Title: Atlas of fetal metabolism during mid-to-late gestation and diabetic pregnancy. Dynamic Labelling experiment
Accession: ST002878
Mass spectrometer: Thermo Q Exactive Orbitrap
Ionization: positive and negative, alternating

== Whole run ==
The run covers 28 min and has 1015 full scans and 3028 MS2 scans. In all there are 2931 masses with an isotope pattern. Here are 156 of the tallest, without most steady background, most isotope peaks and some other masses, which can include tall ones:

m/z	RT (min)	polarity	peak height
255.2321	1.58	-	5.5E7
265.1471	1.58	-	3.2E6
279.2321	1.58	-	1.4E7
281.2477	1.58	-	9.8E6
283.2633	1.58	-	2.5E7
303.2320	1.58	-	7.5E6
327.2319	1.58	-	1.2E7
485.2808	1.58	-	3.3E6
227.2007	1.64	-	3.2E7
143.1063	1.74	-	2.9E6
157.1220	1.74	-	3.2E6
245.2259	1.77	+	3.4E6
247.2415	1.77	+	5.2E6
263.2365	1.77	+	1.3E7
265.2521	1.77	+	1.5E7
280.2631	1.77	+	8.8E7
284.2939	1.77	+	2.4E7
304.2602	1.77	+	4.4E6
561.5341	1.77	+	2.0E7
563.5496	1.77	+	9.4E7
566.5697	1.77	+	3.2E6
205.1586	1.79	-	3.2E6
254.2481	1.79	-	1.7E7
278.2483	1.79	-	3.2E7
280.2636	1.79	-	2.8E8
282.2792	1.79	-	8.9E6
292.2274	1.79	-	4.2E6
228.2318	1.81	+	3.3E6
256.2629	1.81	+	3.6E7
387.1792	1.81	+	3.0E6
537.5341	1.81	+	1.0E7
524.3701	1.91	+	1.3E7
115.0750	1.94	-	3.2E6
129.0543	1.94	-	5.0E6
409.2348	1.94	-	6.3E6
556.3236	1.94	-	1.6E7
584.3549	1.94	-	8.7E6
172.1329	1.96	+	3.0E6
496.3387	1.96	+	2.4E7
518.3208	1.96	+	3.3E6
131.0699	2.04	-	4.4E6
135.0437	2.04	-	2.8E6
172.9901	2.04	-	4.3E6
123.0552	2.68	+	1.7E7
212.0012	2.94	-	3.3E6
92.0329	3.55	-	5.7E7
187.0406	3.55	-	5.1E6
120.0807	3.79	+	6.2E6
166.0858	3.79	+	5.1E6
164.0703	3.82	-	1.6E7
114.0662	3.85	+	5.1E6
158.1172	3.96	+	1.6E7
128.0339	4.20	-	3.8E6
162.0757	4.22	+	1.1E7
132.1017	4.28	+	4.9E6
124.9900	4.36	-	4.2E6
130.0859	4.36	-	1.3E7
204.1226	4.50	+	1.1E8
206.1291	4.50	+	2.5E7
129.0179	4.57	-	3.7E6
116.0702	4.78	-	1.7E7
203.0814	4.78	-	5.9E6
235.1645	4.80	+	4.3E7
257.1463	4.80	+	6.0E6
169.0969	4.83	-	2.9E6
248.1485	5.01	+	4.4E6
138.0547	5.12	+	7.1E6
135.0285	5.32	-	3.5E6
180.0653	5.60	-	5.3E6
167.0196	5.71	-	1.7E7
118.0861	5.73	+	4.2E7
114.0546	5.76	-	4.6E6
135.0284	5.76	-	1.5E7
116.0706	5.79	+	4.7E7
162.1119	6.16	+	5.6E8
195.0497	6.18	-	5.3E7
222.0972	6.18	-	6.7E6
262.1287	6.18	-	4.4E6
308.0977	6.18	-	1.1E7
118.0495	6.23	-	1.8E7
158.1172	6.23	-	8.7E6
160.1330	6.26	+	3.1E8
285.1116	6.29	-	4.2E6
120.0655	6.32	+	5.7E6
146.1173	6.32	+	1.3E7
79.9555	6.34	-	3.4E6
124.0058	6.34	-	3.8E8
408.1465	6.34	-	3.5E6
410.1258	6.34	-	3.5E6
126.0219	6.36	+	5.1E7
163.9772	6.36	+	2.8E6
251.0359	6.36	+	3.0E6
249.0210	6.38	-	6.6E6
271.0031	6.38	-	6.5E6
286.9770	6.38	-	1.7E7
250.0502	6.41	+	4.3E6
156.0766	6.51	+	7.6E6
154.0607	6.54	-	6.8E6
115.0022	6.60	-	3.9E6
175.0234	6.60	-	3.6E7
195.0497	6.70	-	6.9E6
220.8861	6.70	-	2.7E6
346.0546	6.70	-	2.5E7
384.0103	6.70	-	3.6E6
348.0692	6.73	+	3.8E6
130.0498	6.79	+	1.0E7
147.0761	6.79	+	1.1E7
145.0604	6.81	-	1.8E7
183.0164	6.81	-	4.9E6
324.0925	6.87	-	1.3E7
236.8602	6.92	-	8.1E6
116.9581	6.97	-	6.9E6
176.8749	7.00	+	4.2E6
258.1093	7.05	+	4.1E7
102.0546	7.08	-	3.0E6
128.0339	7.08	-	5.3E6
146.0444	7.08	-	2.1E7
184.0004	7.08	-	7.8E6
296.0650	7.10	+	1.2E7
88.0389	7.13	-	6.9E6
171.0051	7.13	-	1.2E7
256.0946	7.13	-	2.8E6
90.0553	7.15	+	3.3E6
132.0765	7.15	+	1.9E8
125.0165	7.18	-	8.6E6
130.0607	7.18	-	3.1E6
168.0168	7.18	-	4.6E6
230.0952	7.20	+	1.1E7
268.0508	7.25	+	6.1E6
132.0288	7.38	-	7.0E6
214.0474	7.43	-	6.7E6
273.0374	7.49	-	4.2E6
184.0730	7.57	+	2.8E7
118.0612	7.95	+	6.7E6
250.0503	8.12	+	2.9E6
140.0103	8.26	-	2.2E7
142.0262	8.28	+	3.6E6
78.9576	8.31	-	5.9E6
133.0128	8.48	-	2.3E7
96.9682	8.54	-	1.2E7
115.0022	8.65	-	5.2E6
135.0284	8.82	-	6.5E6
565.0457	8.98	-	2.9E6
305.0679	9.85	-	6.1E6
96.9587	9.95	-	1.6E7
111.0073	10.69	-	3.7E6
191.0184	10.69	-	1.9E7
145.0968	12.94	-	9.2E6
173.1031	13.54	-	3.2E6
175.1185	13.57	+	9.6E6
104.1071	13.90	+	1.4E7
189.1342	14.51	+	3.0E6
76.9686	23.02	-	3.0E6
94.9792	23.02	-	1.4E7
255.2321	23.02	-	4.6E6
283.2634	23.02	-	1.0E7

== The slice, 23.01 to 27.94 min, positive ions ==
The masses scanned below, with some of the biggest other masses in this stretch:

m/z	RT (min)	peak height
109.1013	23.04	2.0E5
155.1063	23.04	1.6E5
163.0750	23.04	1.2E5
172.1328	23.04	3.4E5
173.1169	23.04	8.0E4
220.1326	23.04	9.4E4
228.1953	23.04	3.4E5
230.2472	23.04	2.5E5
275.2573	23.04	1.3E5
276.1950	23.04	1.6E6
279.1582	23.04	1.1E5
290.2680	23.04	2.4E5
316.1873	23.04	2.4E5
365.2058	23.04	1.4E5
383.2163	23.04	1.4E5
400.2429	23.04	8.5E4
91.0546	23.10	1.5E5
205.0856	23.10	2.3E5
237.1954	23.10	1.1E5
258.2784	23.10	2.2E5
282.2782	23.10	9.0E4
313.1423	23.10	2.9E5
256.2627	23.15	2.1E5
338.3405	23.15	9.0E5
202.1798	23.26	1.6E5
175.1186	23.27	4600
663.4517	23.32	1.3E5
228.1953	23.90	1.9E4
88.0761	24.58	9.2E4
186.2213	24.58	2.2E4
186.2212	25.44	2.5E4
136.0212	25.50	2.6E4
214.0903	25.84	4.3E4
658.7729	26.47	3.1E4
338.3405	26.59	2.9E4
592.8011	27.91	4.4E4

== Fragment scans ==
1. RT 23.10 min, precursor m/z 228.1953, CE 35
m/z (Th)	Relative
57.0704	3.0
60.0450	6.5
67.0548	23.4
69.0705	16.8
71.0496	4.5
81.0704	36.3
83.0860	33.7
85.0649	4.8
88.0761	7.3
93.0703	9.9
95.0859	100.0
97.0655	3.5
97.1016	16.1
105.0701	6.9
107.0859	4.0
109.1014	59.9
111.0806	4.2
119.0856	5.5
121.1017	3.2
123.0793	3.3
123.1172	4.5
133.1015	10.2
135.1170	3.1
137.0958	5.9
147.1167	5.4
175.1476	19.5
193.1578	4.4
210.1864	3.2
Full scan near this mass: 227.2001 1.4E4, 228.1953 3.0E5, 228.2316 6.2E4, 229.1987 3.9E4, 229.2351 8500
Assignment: Composition C13H26NO2+; not identified further. Estimated probability 1.00. Class: Fatty Acyls.
Assigned peaks:
  175.1476: C13H19+ loss of 2 H2O + NH3
  147.1167: C11H15+
  133.1015: C10H13+
  123.1172: C9H15+ loss of C4H11NO2
  119.0856: C9H11+
  111.0806: C7H11O+ loss of C6H15NO
  109.1014: C8H13+ loss of C5H13NO2
  105.0701: C8H9+
  97.1016: C7H13+ loss of C6H13NO2
  95.0859: C7H11+ loss of C6H15NO2
  93.0703: C7H9+
  88.0761: C4H10NO+ loss of C9H16O
  85.0649: C5H9O+ loss of C8H17NO
  83.0860: C6H11+ loss of C7H15NO2
  81.0704: C6H9+ loss of C7H17NO2
  71.0496: C4H7O+ loss of C9H19NO
  69.0705: C5H9+ loss of C8H17NO2
  67.0548: C5H7+ loss of C8H19NO2
  60.0450: C2H6NO+ loss of C11H20O

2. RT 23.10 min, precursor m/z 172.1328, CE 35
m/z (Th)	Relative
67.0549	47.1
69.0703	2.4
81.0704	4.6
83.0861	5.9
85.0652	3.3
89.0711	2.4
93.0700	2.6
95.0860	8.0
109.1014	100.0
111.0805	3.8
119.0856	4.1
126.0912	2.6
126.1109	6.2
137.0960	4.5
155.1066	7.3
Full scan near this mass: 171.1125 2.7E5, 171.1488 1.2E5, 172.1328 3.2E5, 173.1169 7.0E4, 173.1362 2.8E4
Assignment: Composition C9H18NO2+; not identified further. Estimated probability 1.00.
Assigned peaks:
  155.1066: C9H15O2+ loss of NH3
  137.0960: C9H13O+ loss of H2O + NH3
  119.0856: C9H11+ loss of 2 H2O + NH3
  109.1014: C8H13+ loss of CH5NO2
  95.0860: C7H11+ loss of C2H7NO2
  83.0861: C6H11+ loss of C3H7NO2
  81.0704: C6H9+ loss of C3H9NO2
  67.0549: C5H7+ loss of C4H11NO2

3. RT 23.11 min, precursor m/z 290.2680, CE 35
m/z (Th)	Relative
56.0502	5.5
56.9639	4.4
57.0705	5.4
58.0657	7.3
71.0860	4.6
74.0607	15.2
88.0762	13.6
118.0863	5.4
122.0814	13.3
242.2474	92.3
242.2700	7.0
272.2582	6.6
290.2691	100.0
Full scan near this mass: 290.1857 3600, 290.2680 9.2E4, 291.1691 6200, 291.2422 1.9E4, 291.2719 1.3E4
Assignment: Likely formula C16H35NO3 ([M+H]+, ion C16H36NO3+). Estimated probability 0.89. Class: Organonitrogen compounds.
Candidates for C16H35NO3 [M+H]+, with the chance of each:
  0.49 N,N-bis(2-hydroxyethyl)dodecan-1-amine oxide, CCCCCCCCCCCC[N+]([O-])(CCO)CCO
  0.51 not listed
Assigned peaks:
  290.2691: C16H36NO3+ precursor
  272.2582: C16H34NO2+ loss of H2O
  242.2474: C15H32NO+ loss of CH4O2
  122.0814: C4H12NO3+ loss of C12H24
  118.0863: C5H12NO2+ loss of C11H24O
  88.0762: C4H10NO+
  74.0607: C3H8NO+
  71.0860: C5H11+
  58.0657: C3H8N+
  57.0705: C4H9+
  56.0502: C3H6N+

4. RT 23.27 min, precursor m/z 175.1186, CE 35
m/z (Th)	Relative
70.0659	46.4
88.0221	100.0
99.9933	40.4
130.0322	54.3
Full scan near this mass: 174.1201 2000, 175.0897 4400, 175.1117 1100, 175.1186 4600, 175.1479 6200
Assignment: Best ion formula, uncertain: C6H15N4O2+. Some main peaks are unassigned, so the spectrum may be mixed. The spectrum may be mixed.

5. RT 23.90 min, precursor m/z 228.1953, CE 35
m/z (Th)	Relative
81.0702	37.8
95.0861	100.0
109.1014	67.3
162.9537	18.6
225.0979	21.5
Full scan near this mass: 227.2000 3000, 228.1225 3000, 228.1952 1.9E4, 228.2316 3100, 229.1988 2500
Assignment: Composition C13H26NO2+; not identified further. Estimated probability 1.00.
Assigned peaks:
  109.1014: C8H13+ loss of C5H13NO2
  95.0861: C7H11+ loss of C6H15NO2
  81.0702: C6H9+ loss of C7H17NO2

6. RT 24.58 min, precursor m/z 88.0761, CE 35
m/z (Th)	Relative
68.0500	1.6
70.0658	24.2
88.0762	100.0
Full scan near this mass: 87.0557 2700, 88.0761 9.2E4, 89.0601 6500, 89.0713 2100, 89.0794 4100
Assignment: Likely formula C4H9NO ([M+H]+, ion C4H10NO+). Estimated probability 0.97.
Candidates, with the chance of each:
  0.09 2-(1-Aziridinyl)ethanol, OCCN1CC1 as [M+H]+
  0.06 Morpholine, C1COCCN1 as [M+H]+
  0.05 Diethanolamine, OCCNCCO as [M+H-H2O]+
  0.04 pyrrolidin-3-ol, OC1CCNC1 as [M+H]+
  0.76 not listed
Assigned peaks:
  88.0762: C4H10NO+ precursor
  70.0658: C4H8N+ loss of H2O

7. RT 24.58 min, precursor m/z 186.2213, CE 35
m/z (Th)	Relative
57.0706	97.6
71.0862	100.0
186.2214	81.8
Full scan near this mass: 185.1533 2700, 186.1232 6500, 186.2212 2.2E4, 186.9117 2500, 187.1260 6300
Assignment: Composition C12H28N+; not identified further. Estimated probability 1.00. Class: Organonitrogen compounds.
Assigned peaks:
  186.2214: C12H28N+ precursor
  71.0862: C5H11+ loss of C7H17N
  57.0706: C4H9+ loss of C8H19N

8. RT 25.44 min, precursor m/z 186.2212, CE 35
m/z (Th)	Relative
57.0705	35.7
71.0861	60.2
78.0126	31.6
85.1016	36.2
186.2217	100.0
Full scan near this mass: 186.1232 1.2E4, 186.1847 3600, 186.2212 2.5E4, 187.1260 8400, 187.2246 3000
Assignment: Composition C12H28N+; not identified further. Estimated probability 1.00. Class: Organonitrogen compounds.
Assigned peaks:
  186.2217: C12H28N+ precursor
  85.1016: C6H13+ loss of C6H15N
  71.0861: C5H11+ loss of C7H17N
  57.0705: C4H9+ loss of C8H19N

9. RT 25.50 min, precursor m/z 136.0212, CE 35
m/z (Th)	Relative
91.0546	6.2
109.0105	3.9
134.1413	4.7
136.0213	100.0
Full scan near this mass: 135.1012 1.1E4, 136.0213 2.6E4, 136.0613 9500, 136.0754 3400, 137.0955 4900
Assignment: Best ion formula, uncertain: C7H6NS+.

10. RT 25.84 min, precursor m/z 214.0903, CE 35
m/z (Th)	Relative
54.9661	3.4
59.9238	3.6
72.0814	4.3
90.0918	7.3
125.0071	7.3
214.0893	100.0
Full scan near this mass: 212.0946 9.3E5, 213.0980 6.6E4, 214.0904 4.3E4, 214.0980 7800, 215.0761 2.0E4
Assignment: Best ion formula, uncertain: C7H18NO4S+. The selected precursor is its M+2 isotope peak.

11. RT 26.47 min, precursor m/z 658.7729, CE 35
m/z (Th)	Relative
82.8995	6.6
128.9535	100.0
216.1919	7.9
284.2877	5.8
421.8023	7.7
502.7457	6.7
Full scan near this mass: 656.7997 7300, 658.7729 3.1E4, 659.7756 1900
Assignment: Likely inorganic or metal-containing ion. Estimated probability 0.65.

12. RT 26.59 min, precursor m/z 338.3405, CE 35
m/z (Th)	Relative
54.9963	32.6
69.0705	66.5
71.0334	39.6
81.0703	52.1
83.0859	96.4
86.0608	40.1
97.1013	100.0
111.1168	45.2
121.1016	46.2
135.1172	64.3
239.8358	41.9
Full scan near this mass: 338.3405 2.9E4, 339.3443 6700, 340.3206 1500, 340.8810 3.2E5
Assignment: Lipid FA 22:1 amide (C22H43NO, [M+H]+); chains and positions are not fixed. Estimated probability 0.92.
Assigned peaks:
  135.1172: C10H15+
  121.1016: C9H13+
  111.1168: C8H15+
  97.1013: C7H13+
  86.0608: C4H8NO+
  83.0859: C6H11+
  81.0703: C6H9+
  69.0705: C5H9+

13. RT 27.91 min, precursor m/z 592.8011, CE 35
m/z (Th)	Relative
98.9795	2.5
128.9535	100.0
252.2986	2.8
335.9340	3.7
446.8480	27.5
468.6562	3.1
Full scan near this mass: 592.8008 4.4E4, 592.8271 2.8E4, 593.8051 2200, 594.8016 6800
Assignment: Likely inorganic or metal-containing ion. Estimated probability 0.65.

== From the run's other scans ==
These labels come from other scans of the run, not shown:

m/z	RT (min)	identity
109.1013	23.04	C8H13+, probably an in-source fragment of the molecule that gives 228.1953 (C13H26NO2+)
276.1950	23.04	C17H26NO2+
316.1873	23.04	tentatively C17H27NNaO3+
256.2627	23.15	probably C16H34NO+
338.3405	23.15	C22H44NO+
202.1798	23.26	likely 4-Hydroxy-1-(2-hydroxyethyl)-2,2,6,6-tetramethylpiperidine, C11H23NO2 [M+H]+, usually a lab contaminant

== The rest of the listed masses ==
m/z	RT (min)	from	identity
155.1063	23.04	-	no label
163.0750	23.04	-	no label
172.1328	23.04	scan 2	C9H18NO2+
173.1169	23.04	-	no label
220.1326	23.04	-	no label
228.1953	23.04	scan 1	C13H26NO2+
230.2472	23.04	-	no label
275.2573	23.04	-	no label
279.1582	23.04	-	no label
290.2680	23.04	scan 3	probably C16H35NO3 [M+H]+
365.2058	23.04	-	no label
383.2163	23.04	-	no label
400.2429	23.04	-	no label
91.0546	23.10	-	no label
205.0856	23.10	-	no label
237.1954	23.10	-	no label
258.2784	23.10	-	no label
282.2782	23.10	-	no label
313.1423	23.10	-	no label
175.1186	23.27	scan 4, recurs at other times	tentatively C6H15N4O2+ (the spectrum may be mixed) (perhaps background, or a peak's tail)
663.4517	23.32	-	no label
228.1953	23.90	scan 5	C13H26NO2+
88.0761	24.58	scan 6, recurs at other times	probably C4H9NO [M+H]+ (perhaps background, or a peak's tail)
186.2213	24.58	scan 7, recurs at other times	C12H28N+ (perhaps background, or a peak's tail)
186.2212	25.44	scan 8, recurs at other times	C12H28N+ (perhaps background, or a peak's tail)
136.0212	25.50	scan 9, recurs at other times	tentatively C7H6NS+ (perhaps background, or a peak's tail)
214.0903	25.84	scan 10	perhaps an isotope peak of C7H18NO4S+
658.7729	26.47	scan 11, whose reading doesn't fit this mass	no label
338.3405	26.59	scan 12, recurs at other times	FA 22:1 amide, C22H43NO [M+H]+, usually a lab contaminant (perhaps background, or a peak's tail)
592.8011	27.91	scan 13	probably an inorganic or metal-containing ion